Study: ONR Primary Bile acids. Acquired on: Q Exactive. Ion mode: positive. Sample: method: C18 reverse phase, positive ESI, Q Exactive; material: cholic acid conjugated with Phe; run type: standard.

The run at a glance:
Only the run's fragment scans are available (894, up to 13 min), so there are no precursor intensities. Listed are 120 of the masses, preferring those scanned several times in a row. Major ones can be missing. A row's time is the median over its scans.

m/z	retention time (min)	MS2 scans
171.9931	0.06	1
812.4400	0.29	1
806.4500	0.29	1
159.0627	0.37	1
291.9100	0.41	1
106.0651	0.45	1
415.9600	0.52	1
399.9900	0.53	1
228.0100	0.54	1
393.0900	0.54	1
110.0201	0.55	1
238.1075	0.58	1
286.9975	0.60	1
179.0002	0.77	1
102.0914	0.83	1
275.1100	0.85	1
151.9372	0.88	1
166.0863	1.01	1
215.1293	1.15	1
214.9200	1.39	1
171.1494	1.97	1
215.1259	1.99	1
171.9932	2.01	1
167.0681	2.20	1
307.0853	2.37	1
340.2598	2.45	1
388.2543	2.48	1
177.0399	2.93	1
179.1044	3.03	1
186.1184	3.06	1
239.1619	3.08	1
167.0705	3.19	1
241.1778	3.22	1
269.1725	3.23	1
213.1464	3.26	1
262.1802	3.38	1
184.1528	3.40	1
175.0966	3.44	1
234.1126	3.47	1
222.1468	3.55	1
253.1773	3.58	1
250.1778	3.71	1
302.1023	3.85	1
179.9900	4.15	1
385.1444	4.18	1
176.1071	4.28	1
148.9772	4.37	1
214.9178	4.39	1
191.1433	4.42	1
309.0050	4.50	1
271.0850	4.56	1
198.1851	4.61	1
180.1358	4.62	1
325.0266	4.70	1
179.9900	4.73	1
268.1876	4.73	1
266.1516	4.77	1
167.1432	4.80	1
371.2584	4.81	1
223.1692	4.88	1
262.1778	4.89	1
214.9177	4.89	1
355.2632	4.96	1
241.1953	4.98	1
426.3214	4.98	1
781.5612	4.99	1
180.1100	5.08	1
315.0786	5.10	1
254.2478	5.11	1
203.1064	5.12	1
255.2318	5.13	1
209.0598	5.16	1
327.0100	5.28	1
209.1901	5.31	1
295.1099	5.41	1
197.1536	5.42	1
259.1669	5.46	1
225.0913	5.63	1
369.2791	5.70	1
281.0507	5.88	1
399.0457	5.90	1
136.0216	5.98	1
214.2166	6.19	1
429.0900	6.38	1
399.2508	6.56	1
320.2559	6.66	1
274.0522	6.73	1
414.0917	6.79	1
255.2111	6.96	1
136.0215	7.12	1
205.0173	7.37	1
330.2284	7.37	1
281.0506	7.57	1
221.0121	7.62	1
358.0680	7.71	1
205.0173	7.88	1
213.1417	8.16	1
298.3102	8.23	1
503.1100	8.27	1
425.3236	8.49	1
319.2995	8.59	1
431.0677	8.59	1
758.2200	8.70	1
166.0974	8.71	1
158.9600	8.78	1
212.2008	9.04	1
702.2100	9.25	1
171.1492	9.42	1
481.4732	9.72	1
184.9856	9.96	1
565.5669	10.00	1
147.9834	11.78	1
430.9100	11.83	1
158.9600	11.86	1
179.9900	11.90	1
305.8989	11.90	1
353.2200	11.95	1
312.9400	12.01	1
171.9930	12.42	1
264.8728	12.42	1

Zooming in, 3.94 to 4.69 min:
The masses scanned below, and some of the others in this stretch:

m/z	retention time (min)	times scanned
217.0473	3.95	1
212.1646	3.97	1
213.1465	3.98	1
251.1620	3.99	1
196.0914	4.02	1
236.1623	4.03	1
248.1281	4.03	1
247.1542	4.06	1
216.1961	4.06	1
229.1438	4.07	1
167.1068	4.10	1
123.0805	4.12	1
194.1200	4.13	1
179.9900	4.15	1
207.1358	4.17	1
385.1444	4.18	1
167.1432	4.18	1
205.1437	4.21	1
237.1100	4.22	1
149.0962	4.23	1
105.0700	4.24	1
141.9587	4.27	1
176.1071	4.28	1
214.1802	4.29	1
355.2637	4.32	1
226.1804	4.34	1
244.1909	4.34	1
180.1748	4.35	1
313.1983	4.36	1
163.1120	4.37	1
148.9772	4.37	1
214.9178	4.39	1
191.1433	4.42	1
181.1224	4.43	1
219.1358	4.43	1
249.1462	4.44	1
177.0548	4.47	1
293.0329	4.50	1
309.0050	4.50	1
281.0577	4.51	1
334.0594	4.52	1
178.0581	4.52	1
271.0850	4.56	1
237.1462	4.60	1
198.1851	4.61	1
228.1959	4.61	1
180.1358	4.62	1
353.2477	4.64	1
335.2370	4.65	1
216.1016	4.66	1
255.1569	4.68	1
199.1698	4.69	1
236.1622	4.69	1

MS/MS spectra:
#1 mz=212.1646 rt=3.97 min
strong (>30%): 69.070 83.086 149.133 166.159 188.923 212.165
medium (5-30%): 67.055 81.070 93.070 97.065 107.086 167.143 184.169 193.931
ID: Fragments: 166.159 C11H20N+, 149.133 C11H17+, 83.086 C6H11+, 69.070 C5H9+. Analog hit: Dodecanedioic acid | O=C(O)CCCCCCCCCCC(=O)O | [M+H-H2O]+ | delta -0.9840 | +HN -O. That gives C12H22NO2+. Treat the relationship as a lead only.

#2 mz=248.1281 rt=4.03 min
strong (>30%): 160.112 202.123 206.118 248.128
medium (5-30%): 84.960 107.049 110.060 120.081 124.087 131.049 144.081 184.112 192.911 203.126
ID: Fragments: 206.118 C12H16NO2+, 202.123 C13H16NO+, 160.112 C11H14N+, 144.081 C10H10N+, 131.049 C9H7O+, 120.081 C8H10N+. Likely formula C14H17NO3 ([M+H]+, ion C14H18NO3+). (p = 0.97). Likely class: Carboxylic acids and derivatives.
Ranked candidates for C14H17NO3 [M+H]+:
  2-(4-oxopent-2-en-2-ylamino)-3-phenylpropanoic acid, CC(=O)C=C(C)NC(Cc1ccccc1)C(=O)O (0.44)
  none of these (0.56)

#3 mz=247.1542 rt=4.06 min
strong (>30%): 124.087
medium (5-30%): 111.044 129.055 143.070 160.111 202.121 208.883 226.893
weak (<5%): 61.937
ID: The ion is C12H23O5+. Another ion of the same compound would help confirm this.

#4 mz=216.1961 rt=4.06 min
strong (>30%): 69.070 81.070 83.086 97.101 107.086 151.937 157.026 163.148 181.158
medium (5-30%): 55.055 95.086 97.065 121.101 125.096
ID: Assigned product ions: 181.158 C12H21O+, 163.148 C12H19+, 83.086 C6H11+. The ion is C12H26NO2+. (p = 1.00).
Ranked candidates for C12H25NO2 [M+H]+:
  12-hydroxydodecanamide, NC(=O)CCCCCCCCCCCO (0.15)
  3-hydroxydodecanamide, CCCCCCCCCC(O)CC(N)=O (0.07)
  none of these (0.78)

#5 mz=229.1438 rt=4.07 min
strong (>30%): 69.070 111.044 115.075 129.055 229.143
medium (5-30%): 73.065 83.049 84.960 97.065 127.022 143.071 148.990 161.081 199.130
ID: Fragments: 129.055 C6H9O3+, 115.075 C6H11O2+, 111.044 C6H7O2+, 69.070 C5H9+. The ion is C12H21O4+. (p = 0.99)

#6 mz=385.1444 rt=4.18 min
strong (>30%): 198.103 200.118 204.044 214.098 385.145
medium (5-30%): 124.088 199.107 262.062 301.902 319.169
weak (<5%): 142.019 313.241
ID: Likely formula C18H20N6O2S ([M+H]+, ion C18H21N6O2S+). (p = 0.98). Likely class: Benzene and substituted derivatives.
Ranked candidates for C18H20N6O2S [M+H]+:
  Cc1cc(C)nc(Nc2ccc(S(=O)(=O)Nc3nc(C)cc(C)n3)cc2)n1 (in silico) (0.23)
  none of these (0.77)

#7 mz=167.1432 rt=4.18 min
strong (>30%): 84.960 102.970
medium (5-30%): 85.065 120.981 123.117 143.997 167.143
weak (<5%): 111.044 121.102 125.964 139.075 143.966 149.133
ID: Likely formula C11H18O ([M+H]+, ion C11H19O+). Much of the strong signal is not assigned to this ion.

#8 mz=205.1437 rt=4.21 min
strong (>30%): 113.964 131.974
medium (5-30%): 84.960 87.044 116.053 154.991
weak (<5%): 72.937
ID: Likely inorganic or metal-containing ion. (p = 0.80)

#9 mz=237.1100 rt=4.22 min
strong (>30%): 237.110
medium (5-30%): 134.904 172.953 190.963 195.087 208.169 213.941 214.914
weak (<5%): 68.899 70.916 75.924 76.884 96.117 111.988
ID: The ion is C11H18NaO4+. Another ion of the same compound would help confirm this.

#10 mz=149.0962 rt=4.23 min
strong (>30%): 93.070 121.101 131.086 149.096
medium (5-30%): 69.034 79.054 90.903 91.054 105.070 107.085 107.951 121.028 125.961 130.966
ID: Fragment formulas: 121.101 C9H13+, 93.070 C7H9+. The ion is C10H13O+. (p = 1.00)

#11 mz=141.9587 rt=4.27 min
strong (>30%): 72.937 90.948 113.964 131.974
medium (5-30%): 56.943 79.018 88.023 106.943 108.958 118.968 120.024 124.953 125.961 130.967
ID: Likely inorganic or metal-containing ion. (p = 0.80)

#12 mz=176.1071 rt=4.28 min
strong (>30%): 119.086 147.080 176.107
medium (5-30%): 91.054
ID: Fragment formulas: 147.080 C10H11O+, 119.086 C9H11+, 91.054 C7H7+. The ion is C11H14NO+. (p = 1.00)

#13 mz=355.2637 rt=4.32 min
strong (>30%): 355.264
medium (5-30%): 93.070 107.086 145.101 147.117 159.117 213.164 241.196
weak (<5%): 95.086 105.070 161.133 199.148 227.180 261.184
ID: The ion is C24H35O2+. (p = 1.00) Likely class: Steroids and steroid derivatives.

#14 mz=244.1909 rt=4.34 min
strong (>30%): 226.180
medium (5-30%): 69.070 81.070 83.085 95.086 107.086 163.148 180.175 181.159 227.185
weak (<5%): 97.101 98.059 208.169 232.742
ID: Peaks explained: 226.180 C13H24NO2+, 180.175 C12H22N+. Likely formula C13H25NO3 ([M+H]+, ion C13H26NO3+). (p = 0.95). Likely class: Fatty Acyls.
Ranked candidates for C13H25NO3 [M+H]+:
  13-amino-13-oxotridecanoic acid, NC(=O)CCCCCCCCCCCC(=O)O (in silico) (0.21)
  none of these (0.79)

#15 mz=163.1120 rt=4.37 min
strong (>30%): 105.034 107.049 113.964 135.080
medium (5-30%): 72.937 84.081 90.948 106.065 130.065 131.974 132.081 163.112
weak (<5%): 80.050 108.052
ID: Fragments: 135.080 C9H11O+, 107.049 C7H7O+, 105.034 C7H5O+. The ion is C11H15O+. (p = 0.99)

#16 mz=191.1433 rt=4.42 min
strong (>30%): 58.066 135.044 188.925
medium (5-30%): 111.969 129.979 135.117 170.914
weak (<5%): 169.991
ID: Ion formula probably C13H19O+. This spectrum alone may not be enough to confirm it. Much of the strong signal is not assigned to this ion.

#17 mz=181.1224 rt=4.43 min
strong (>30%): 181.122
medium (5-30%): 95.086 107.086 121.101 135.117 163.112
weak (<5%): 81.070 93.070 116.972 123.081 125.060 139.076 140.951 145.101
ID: Fragments: 163.112 C11H15O+, 135.117 C10H15+. [M+H]+ of Dihydroactinidiolide (C11H16O2); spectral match. CC1(C)CCCC2(C)OC(=O)C=C12

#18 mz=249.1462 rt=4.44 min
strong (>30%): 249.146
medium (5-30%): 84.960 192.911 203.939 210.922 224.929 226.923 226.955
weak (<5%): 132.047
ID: Ion formula probably C13H22NaO3+. Another ion of the same compound would help confirm this.

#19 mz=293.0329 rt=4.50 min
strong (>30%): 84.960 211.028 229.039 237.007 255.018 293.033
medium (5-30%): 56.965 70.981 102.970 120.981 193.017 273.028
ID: Probably not a sample metabolite as such: calcium adduct ion, CaC12H13O6+. (p = 0.81)

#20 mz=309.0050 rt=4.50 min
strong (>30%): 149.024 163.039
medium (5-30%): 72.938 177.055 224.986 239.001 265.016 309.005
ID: Candidate ion formulas, none certain: C11H10NaO7S+, score 0.10. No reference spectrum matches.

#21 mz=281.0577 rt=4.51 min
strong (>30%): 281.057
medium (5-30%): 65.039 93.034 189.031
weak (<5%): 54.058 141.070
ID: Candidate ion formulas, none certain: C14H14ClO4+, score 0.20. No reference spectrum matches.

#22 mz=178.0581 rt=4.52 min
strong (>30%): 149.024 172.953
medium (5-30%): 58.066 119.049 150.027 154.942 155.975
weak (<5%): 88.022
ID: Likely formula C10H8O3 ([M+H]+, ion C10H9O3+). What was isolated is the M+1 isotope of that ion. (p = 0.76)

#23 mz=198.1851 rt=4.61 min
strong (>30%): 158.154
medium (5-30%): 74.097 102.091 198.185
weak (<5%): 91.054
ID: Assigned product ions: 158.154 C9H20NO+, 102.091 C5H12NO+. Likely formula C12H23NO ([M+H]+, ion C12H24NO+). (p = 0.84)

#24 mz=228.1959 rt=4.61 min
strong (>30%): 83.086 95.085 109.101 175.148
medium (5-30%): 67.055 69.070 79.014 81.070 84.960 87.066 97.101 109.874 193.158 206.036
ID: Assigned product ions: 109.101 C8H13+, 95.085 C7H11+, 83.086 C6H11+. The ion is C13H26NO2+. (p = 1.00)

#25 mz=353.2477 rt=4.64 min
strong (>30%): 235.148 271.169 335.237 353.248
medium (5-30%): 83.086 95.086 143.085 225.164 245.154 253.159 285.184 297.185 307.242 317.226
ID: Fragments: 335.237 C24H31O+, 271.169 C18H23O2+, 235.148 C18H19+. The ion is C24H33O2+. (p = 0.99) Likely class: Steroids and steroid derivatives.

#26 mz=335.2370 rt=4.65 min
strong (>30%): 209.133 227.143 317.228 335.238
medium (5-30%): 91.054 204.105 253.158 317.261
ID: Fragments: 317.228 C24H29+, 253.158 C18H21O+, 227.143 C16H19O+, 209.133 C16H17+. Ion formula probably C24H31O+. (p = 0.70)

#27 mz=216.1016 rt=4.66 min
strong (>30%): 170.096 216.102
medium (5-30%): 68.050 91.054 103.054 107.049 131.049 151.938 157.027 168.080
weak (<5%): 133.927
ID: Fragments: 170.096 C12H12N+, 103.054 C8H7+. C13H13NO2, [M+H]+: 3-phenyl-2-pyrrolylpropanoic acid or an isomer (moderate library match). c1ccc(CC(C(=O)O)n2cccc2)cc1. Class: Phenylpropanoids and polyketides / Phenylpropanoic acids.

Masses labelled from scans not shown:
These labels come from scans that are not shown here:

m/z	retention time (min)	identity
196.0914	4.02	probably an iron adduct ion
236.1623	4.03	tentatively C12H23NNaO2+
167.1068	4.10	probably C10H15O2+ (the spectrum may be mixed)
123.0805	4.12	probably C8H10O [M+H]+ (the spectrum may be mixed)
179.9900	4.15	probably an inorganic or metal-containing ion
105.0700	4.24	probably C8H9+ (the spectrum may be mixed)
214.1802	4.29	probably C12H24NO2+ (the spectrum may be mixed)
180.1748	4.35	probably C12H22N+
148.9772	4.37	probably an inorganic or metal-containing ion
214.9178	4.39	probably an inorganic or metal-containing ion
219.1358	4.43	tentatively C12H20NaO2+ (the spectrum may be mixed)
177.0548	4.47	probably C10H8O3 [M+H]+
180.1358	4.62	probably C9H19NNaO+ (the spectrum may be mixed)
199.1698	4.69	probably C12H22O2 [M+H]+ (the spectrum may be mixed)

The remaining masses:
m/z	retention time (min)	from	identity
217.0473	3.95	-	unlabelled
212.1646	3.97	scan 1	C12H22NO2+
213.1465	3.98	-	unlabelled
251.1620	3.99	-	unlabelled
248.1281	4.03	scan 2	probably C14H17NO3 [M+H]+
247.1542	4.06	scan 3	probably C12H23O5+
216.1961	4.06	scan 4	C12H26NO2+
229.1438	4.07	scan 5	C12H21O4+
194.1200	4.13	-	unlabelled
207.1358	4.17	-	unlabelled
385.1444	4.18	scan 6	probably C18H20N6O2S [M+H]+
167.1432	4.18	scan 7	probably C11H18O [M+H]+ (the spectrum may be mixed)
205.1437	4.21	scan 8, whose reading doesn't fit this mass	unlabelled
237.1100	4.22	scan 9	probably C11H18NaO4+
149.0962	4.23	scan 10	C10H13O+
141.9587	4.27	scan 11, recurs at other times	probably an inorganic or metal-containing ion (perhaps background, or a peak's tail)
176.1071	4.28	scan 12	C11H14NO+
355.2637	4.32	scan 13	C24H35O2+
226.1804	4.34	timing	probably [M+H-H2O]+ of the molecule that gives 244.1909 (C13H25NO3)
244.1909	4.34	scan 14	probably C13H25NO3 [M+H]+
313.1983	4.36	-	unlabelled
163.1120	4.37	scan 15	C11H15O+
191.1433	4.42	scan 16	tentatively C13H19O+ (the spectrum may be mixed)
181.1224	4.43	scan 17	putatively Dihydroactinidiolide, C11H16O2 [M+H]+
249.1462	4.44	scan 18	tentatively C13H22NaO3+
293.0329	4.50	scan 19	probably a calcium adduct ion
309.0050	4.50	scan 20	unlabelled
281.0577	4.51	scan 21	unlabelled
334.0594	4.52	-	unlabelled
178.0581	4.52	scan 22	perhaps an isotope peak of C10H9O3+
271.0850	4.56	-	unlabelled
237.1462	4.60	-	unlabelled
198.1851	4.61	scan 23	probably C12H23NO [M+H]+
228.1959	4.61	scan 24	C13H26NO2+
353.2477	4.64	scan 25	C24H33O2+
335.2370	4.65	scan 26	tentatively C24H31O+
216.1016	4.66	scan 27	tentatively 3-phenyl-2-pyrrolylpropanoic acid or an isomer, C13H13NO2 [M+H]+
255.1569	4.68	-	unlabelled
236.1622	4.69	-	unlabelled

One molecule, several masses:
- At 4.34 min, 2 masses probably come from one molecule, C13H25NO3: 244.1909 [M+H]+ and 226.1804 [M+H-H2O]+.